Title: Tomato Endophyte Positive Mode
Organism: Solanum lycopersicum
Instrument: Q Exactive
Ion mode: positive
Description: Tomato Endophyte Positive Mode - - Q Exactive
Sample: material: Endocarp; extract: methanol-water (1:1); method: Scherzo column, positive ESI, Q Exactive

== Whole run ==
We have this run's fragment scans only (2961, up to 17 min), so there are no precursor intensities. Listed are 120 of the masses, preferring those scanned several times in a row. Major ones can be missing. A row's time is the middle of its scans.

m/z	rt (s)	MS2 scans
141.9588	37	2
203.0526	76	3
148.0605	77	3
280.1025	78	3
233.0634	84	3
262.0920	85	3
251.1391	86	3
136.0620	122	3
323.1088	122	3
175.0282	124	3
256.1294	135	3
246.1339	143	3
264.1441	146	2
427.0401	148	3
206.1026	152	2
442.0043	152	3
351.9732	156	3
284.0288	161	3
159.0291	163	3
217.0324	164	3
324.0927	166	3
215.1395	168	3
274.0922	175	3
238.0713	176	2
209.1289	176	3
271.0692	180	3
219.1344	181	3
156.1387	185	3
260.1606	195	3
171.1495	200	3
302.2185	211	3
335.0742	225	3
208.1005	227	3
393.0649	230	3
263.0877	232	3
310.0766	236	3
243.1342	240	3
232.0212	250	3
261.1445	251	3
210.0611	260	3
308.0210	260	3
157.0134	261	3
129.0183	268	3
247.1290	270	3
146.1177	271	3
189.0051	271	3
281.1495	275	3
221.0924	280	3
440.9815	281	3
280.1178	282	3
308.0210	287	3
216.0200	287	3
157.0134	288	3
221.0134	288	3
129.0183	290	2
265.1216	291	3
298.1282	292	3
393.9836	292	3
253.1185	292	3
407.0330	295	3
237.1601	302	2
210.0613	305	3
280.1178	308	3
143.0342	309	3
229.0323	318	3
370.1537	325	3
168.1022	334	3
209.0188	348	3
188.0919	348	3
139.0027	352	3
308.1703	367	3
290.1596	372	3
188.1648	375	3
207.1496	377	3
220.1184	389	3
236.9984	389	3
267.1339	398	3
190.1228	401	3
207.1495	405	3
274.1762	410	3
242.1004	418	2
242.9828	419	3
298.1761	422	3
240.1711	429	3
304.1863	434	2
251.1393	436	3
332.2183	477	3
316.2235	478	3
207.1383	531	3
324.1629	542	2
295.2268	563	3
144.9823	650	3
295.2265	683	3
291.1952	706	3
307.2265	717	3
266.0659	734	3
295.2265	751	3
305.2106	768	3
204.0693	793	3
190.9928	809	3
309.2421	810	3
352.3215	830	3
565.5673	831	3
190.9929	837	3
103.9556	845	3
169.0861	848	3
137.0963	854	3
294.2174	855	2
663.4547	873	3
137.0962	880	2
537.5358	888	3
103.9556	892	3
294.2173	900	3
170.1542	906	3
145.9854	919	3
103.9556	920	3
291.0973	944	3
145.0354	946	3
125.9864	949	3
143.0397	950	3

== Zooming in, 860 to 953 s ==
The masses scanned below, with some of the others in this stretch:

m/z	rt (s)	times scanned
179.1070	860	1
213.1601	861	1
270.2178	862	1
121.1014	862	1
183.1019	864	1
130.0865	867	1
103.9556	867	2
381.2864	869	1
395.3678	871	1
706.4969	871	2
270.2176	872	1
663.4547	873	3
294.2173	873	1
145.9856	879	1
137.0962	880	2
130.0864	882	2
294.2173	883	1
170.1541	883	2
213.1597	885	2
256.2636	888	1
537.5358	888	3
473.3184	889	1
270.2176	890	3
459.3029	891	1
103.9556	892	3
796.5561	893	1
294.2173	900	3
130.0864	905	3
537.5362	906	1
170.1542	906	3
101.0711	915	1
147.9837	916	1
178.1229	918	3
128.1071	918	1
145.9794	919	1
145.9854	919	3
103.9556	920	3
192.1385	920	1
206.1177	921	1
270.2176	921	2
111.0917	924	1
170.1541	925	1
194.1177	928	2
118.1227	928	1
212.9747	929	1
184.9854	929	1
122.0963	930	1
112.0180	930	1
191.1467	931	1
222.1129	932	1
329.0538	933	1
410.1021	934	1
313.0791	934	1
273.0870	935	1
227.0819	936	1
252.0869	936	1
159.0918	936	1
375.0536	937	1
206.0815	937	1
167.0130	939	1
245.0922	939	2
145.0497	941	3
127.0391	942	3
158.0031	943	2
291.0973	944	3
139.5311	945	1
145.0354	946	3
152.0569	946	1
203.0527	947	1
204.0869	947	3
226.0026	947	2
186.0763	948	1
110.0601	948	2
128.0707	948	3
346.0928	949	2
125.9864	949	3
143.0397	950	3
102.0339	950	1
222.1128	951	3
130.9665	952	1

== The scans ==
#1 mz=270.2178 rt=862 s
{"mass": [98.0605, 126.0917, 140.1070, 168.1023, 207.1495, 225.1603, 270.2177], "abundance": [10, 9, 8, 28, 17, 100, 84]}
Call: Assigned ions: 225.1603 C12H21N2O2+, 207.1495 C12H19N2O+, 168.1023 C9H14NO2+, 140.1070 C8H14NO+, 126.0917 C7H12NO+, 98.0605 C5H8NO+. C14H28N3O2+; most likely C14H27N3O2 as [M+H]+. No structure assigned.

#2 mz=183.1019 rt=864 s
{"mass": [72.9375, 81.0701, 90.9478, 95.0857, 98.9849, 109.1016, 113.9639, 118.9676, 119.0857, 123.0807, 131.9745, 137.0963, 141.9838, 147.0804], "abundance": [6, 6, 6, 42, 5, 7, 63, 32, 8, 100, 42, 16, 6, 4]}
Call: Precursor loses CH2O2 to 137.0963, C2H4O2 to 123.0807. C10H15O3+; most likely C10H14O3 as [M+H]+. No structure assigned.
Candidates for C10H14O3 [M+H]+, with the chance of each:
- methyl 2-(2,3-dimethyl-5-oxocyclopenten-1-yl)acetate, COC(=O)CC1=C(C)C(C)CC1=O: 0.08
- methyl 2-(3,3-dimethyl-5-oxocyclopenten-1-yl)acetate, COC(=O)CC1=CC(C)(C)CC1=O: 0.04
- methyl 2,6-dimethyl-4-oxocyclohex-2-ene-1-carboxylate, COC(=O)C1C(C)=CC(=O)CC1C: 0.03
- something else: 0.85

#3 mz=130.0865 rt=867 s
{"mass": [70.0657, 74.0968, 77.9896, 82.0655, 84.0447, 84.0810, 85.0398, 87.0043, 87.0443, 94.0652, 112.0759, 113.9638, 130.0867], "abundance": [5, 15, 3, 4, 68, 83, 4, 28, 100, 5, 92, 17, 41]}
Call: Assigned ions: 112.0759 C6H10NO+, 87.0443 C4H7O2+, 84.0810 C5H10N+. C6H12NO2+; most likely C6H11NO2 as [M+H]+. No structure assigned.

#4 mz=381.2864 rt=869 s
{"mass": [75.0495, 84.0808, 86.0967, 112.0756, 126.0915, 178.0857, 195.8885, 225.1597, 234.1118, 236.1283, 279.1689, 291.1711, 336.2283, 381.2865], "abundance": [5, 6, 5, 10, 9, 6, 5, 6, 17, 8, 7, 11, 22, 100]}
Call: Precursor loses C2H7N to 336.2283. [M+H]+ of C20H36N4O3; best candidate, uncertain: CCCCN1C(=O)C(CC(=O)NCCCN(C)C)CC(C(=O)N(C)C)=C1C. This scan alone may not settle the call.
Candidates for C20H36N4O3 [M+H]+, with the chance of each:
- CCCCN1C(=O)C(CC(=O)NCCCN(C)C)CC(C(=O)N(C)C)=C1C: 0.54
- something else: 0.46

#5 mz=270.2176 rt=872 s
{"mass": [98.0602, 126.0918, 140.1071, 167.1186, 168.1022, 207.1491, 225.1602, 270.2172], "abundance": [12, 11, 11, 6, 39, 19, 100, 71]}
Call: Fragment formulas: 225.1602 C12H21N2O2+, 207.1491 C12H19N2O+, 168.1022 C9H14NO2+, 140.1071 C8H14NO+, 126.0918 C7H12NO+, 98.0602 C5H8NO+. C14H28N3O2+; most likely C14H27N3O2 as [M+H]+. No structure assigned.

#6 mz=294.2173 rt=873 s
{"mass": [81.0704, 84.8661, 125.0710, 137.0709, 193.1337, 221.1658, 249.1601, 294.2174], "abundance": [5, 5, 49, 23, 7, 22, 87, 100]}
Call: Precursor loses C2H7N to 249.1601. Fragments with one fitting formula: 137.0709 C7H9N2O+, 125.0710 C6H9N2O+, 81.0704 C6H9+. Ranked ion formulas (unconfirmed): C16H28N3O2+ 0.50. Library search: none.

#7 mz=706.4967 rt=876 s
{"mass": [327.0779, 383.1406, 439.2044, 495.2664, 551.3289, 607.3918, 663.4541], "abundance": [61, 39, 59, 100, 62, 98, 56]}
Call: Ranked ion formulas (unconfirmed): C44H69NO4P+ 0.18. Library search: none.

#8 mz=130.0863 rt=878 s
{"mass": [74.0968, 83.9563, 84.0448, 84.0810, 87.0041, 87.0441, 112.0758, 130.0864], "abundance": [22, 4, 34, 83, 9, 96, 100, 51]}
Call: Peaks explained: 112.0758 C6H10NO+, 87.0441 C4H7O2+, 84.0810 C5H10N+, 84.0448 C4H6NO+. C6H12NO2+; most likely C6H11NO2 as [M+H]+. No structure assigned.

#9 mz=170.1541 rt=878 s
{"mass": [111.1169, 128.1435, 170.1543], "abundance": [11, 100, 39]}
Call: Precursor loses C2H2O to 128.1435. Peaks explained: 128.1435 C8H18N+, 111.1169 C8H15+. C10H20NO+; most likely C10H19NO as [M+H]+. No structure assigned.

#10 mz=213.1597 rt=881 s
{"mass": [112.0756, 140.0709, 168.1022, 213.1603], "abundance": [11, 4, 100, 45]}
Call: Fragments: 168.1022 C9H14NO2+, 112.0756 C6H10NO+. C11H21N2O2+; most likely C11H20N2O2 as [M+H]+. No structure assigned.

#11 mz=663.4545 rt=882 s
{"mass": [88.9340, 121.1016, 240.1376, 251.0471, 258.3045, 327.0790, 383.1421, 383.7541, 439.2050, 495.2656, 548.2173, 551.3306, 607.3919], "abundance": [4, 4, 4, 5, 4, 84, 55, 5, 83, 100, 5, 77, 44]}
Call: Precursor loses C4H8 to 607.3919. Ranked ion formulas (unconfirmed): C42H64O4P+ 0.51. The first would be C42H63O4P as [M+H]+. Under C42H64O4P+: assigned ions: 551.3306 C34H48O4P+, 495.2656 C30H40O4P+, 439.2050 C26H32O4P+, 327.0790 C18H16O4P+. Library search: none.

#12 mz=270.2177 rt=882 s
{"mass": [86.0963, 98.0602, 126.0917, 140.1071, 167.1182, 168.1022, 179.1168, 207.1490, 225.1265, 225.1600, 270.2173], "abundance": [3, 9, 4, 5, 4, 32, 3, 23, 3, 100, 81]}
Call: Assigned ions: 225.1600 C12H21N2O2+, 207.1490 C12H19N2O+, 168.1022 C9H14NO2+, 140.1071 C8H14NO+, 98.0602 C5H8NO+. C14H28N3O2+; most likely C14H27N3O2 as [M+H]+. No structure assigned.

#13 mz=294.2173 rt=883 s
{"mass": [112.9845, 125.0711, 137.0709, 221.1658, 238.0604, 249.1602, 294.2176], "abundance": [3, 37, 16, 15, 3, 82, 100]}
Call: Precursor loses C2H7N to 249.1602. Ranked ion formulas (unconfirmed): C16H28N3O2+ 0.56. Under C16H28N3O2+: peaks explained: 249.1602 C14H21N2O2+, 137.0709 C7H9N2O+, 125.0711 C6H9N2O+. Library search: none.

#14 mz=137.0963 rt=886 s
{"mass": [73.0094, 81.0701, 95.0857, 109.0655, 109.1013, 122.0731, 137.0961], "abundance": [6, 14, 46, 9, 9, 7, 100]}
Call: Fragment formulas: 109.1013 C8H13+, 95.0857 C7H11+, 81.0701 C6H9+. Ion formula C9H13O+; adduct and structure open.

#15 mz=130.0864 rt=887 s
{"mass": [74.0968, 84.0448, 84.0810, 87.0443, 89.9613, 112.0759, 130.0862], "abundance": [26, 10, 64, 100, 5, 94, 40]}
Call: Peaks explained: 112.0759 C6H10NO+, 87.0443 C4H7O2+, 84.0810 C5H10N+, 74.0968 C4H12N+. C6H12NO2+; most likely C6H11NO2 as [M+H]+. No structure assigned.

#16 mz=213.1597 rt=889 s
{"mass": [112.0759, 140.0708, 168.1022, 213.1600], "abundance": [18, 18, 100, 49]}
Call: Fragment formulas: 168.1022 C9H14NO2+, 140.0708 C7H10NO2+, 112.0759 C6H10NO+. C11H21N2O2+; most likely C11H20N2O2 as [M+H]+. No structure assigned.

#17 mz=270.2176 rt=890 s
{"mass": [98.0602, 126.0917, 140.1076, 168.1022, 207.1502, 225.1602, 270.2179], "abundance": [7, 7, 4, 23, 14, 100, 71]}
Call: Peaks explained: 225.1602 C12H21N2O2+, 207.1502 C12H19N2O+, 168.1022 C9H14NO2+, 126.0917 C7H12NO+. C14H28N3O2+; most likely C14H27N3O2 as [M+H]+. No structure assigned.

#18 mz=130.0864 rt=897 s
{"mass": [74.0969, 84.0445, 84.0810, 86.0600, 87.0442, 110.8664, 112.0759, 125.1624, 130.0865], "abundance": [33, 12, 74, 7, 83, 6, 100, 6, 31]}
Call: Fragment formulas: 112.0759 C6H10NO+, 87.0442 C4H7O2+. C6H12NO2+; most likely C6H11NO2 as [M+H]+. No structure assigned.
Candidates for C6H11NO2 [M+H]+, with the chance of each:
- 4-(ethenylamino)butanoic acid, C=CNCCCC(=O)O: 0.11
- something else: 0.89

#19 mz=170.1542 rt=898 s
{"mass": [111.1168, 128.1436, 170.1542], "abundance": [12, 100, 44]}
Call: Fragments: 128.1436 C8H18N+, 111.1168 C8H15+. C10H20NO+; most likely C10H19NO as [M+H]+. No structure assigned.

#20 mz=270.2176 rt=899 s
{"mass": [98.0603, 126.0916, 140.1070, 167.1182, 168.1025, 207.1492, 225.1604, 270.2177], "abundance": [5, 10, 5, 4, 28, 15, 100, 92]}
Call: Peaks explained: 225.1604 C12H21N2O2+, 207.1492 C12H19N2O+, 168.1025 C9H14NO2+, 140.1070 C8H14NO+, 126.0916 C7H12NO+, 98.0603 C5H8NO+. C14H28N3O2+; most likely C14H27N3O2 as [M+H]+. No structure assigned.

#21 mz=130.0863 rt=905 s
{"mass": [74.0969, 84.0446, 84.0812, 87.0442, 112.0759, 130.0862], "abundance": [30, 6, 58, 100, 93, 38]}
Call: Fragments: 112.0759 C6H10NO+, 87.0442 C4H7O2+, 84.0812 C5H10N+. C6H12NO2+; most likely C6H11NO2 as [M+H]+. No structure assigned.

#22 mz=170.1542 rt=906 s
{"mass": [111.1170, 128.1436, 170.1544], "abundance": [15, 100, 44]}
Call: Assigned ions: 128.1436 C8H18N+, 111.1170 C8H15+. C10H20NO+; most likely C10H19NO as [M+H]+. No structure assigned.

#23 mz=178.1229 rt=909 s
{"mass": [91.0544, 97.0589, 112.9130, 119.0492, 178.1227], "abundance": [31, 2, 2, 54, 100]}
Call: Fragments: 119.0492 C8H7O+, 91.0544 C7H7+. Ion formula C11H16NO+; adduct and structure open.

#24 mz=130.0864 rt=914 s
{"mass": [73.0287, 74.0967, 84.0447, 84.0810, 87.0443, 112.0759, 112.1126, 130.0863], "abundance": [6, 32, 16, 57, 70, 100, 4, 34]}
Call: C6H12NO2+; most likely C6H11NO2 as [M+H]+. No structure assigned.

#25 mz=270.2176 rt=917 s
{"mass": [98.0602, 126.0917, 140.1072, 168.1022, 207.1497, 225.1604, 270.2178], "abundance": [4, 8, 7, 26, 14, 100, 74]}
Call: Fragment formulas: 225.1604 C12H21N2O2+, 207.1497 C12H19N2O+, 168.1022 C9H14NO2+, 126.0917 C7H12NO+. C14H28N3O2+; most likely C14H27N3O2 as [M+H]+. No structure assigned.

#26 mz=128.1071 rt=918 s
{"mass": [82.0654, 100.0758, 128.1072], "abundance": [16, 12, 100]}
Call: Precursor loses C2H4 to 100.0758, C2H6O to 82.0654. Ion formula C7H14NO+; adduct and structure open. This scan alone may not settle the call.

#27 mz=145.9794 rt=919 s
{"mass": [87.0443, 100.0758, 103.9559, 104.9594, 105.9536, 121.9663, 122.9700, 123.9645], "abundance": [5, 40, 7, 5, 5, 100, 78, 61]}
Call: Likely inorganic or metal-containing ion.

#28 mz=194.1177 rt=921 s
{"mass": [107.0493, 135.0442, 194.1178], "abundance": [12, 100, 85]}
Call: Ion formula C11H16NO2+; adduct and structure open.

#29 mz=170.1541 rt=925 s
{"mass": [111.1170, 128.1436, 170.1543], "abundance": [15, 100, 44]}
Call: Fragments: 128.1436 C8H18N+, 111.1170 C8H15+. C10H20NO+; most likely C10H19NO as [M+H]+. No structure assigned.

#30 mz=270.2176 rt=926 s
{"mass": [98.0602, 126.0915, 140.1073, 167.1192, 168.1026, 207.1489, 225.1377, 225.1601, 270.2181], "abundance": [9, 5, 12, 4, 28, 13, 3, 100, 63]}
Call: Peaks explained: 225.1601 C12H21N2O2+, 207.1489 C12H19N2O+, 168.1026 C9H14NO2+, 140.1073 C8H14NO+, 126.0915 C7H12NO+, 98.0602 C5H8NO+. C14H28N3O2+; most likely C14H27N3O2 as [M+H]+. No structure assigned.

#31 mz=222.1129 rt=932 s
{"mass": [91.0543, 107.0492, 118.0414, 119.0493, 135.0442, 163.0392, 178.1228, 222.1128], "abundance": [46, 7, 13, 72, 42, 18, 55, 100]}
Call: Ion formula C12H16NO3+; adduct and structure open.

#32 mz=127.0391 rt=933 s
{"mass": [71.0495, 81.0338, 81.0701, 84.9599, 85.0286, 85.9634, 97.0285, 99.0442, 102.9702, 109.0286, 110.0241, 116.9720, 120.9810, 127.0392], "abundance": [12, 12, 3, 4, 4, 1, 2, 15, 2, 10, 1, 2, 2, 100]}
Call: Fragments: 109.0286 C6H5O2+, 99.0442 C5H7O2+, 97.0285 C5H5O2+, 85.0286 C4H5O2+, 81.0338 C5H5O+, 71.0495 C4H7O+. Ion formula C6H7O3+; adduct and structure open.

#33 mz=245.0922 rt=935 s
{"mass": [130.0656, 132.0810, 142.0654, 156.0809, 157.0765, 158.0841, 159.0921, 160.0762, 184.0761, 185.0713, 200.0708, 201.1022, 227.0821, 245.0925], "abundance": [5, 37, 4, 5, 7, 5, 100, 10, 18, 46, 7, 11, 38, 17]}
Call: Peaks explained: 185.0713 C11H9N2O+, 159.0921 C10H11N2+. Ion formula C13H13N2O3+; adduct and structure open.

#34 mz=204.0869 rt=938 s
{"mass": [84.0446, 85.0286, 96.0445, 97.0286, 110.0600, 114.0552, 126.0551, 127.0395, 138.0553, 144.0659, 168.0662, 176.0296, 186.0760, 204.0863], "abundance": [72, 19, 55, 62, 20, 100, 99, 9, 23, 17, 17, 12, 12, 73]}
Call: Fragment formulas: 126.0551 C6H8NO2+, 114.0552 C5H8NO2+. Ion formula C8H14NO5+; adduct and structure open. Likely class: Organooxygen compounds.

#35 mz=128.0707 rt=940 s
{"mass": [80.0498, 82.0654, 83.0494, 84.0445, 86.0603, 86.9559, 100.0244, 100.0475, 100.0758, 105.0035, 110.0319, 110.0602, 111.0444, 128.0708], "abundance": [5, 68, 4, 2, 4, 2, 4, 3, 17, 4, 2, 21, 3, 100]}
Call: Fragments: 110.0602 C6H8NO+, 100.0758 C5H10NO+, 86.0603 C4H8NO+, 83.0494 C5H7O+, 82.0654 C5H8N+, 80.0498 C5H6N+. Ion formula C6H10NO2+; adduct and structure open.

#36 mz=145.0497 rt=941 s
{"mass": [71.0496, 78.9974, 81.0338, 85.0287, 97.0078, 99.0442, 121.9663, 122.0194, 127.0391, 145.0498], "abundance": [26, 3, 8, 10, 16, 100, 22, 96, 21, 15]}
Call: Ion formula C6H9O4+; adduct and structure open.

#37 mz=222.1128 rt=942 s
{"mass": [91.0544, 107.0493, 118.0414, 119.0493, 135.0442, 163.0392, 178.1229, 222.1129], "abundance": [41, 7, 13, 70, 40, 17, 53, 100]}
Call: Assigned ions: 178.1229 C11H16NO+, 163.0392 C9H7O3+, 135.0442 C8H7O2+, 119.0493 C8H7O+, 107.0493 C7H7O+, 91.0544 C7H7+. Ion formula C12H16NO3+; adduct and structure open.

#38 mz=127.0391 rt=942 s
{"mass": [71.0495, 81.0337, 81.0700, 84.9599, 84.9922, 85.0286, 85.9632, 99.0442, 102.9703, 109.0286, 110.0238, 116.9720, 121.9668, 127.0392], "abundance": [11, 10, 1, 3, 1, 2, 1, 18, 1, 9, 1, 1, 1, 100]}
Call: Fragments: 99.0442 C5H7O2+, 71.0495 C4H7O+. Ion formula C6H7O3+; adduct and structure open.

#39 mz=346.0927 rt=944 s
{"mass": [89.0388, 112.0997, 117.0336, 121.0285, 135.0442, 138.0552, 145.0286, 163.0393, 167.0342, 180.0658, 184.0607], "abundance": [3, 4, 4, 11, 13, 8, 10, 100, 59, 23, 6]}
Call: Assigned product ions: 167.0342 C8H7O4+, 163.0393 C9H7O3+. Ion formula C17H16NO7+; adduct and structure open. Likely class: Carboxylic acids and derivatives.

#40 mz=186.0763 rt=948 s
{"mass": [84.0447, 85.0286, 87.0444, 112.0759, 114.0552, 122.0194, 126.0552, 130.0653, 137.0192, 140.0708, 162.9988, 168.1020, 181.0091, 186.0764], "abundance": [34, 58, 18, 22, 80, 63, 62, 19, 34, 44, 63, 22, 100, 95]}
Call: Precursor loses CH2O2 to 140.0708, C2H4O2 to 126.0552, C2H2O3 to 112.0759. Assigned product ions: 126.0552 C6H8NO2+, 114.0552 C5H8NO2+, 85.0286 C4H5O2+. Ion formula C8H12NO4+; adduct and structure open.

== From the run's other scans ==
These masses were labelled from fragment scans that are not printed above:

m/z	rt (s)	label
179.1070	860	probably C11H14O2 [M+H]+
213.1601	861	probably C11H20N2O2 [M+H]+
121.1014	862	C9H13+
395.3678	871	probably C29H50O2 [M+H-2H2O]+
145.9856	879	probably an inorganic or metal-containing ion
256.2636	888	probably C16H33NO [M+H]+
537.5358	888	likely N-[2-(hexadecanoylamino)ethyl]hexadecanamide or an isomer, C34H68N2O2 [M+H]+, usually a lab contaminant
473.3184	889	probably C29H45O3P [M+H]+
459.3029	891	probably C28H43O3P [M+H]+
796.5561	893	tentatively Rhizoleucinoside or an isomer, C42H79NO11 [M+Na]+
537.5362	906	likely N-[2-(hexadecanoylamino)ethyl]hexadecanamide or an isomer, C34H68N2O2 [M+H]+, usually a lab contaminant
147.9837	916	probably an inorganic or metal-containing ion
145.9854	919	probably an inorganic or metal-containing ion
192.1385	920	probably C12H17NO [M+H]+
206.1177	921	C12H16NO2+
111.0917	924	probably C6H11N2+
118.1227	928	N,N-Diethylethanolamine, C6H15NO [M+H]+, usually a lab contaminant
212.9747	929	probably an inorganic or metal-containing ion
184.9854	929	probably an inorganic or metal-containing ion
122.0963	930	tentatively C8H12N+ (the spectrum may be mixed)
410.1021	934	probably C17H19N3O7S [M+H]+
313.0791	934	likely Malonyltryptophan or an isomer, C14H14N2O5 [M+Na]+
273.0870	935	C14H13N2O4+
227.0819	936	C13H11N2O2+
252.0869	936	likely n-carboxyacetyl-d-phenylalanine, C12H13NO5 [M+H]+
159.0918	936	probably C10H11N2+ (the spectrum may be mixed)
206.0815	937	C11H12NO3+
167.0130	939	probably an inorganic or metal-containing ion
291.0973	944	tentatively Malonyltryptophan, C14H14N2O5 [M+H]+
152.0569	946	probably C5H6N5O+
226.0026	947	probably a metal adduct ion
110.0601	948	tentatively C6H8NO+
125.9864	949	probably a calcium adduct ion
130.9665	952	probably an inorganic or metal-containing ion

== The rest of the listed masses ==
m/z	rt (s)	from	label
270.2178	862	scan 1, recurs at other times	probably C14H27N3O2 [M+H]+ (perhaps background, or a peak's tail)
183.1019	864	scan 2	probably C10H14O3 [M+H]+
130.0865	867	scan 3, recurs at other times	probably C6H11NO2 [M+H]+ (perhaps background, or a peak's tail)
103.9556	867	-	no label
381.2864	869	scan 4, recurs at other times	tentatively CCCCN1C(=O)C(CC(=O)NCCCN(C)C)CC(C(=O)N(C)C)=C1C, C20H36N4O3 [M+H]+ (perhaps background, or a peak's tail)
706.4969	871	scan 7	no label
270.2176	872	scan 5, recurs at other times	probably C14H27N3O2 [M+H]+ (perhaps background, or a peak's tail)
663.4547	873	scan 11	no label
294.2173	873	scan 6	no label
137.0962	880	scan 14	C9H13O+
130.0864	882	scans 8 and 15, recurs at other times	probably C6H11NO2 [M+H]+ (perhaps background, or a peak's tail)
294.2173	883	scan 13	no label
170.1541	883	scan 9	probably C10H19NO [M+H]+
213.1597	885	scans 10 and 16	probably C11H20N2O2 [M+H]+
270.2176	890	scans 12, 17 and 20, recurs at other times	probably C14H27N3O2 [M+H]+ (perhaps background, or a peak's tail)
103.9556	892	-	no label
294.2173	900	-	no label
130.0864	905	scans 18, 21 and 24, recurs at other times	probably C6H11NO2 [M+H]+ (perhaps background, or a peak's tail)
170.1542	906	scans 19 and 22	probably C10H19NO [M+H]+
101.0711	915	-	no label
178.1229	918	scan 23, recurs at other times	C11H16NO+ (perhaps background, or a peak's tail)
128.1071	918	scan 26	probably C7H14NO+
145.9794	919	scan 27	probably an inorganic or metal-containing ion
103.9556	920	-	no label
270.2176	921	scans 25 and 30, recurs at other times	probably C14H27N3O2 [M+H]+ (perhaps background, or a peak's tail)
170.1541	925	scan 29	probably C10H19NO [M+H]+
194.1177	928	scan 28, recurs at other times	C11H16NO2+ (perhaps background, or a peak's tail)
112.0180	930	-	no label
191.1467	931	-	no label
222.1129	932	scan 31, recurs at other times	C12H16NO3+ (perhaps background, or a peak's tail)
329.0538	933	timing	probably [M+K]+ of the molecule that gives 313.0791 (likely Malonyltryptophan or an isomer)
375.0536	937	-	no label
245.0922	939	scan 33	C13H13N2O3+
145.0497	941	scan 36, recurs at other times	C6H9O4+ (perhaps background, or a peak's tail)
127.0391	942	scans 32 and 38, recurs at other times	C6H7O3+ (perhaps background, or a peak's tail)
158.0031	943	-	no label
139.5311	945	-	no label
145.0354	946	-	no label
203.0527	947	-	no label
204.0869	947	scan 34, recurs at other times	C8H14NO5+ (perhaps background, or a peak's tail)
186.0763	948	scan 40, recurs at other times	C8H12NO4+ (perhaps background, or a peak's tail)
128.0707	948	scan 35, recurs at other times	C6H10NO2+ (perhaps background, or a peak's tail)
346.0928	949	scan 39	C17H16NO7+
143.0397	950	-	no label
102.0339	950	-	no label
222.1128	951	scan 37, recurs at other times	C12H16NO3+ (perhaps background, or a peak's tail)

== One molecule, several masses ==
- At 934 s, 2 masses probably come from one molecule, likely Malonyltryptophan or an isomer (C14H14N2O5): 313.0791 [M+Na]+ and 329.0538 [M+K]+.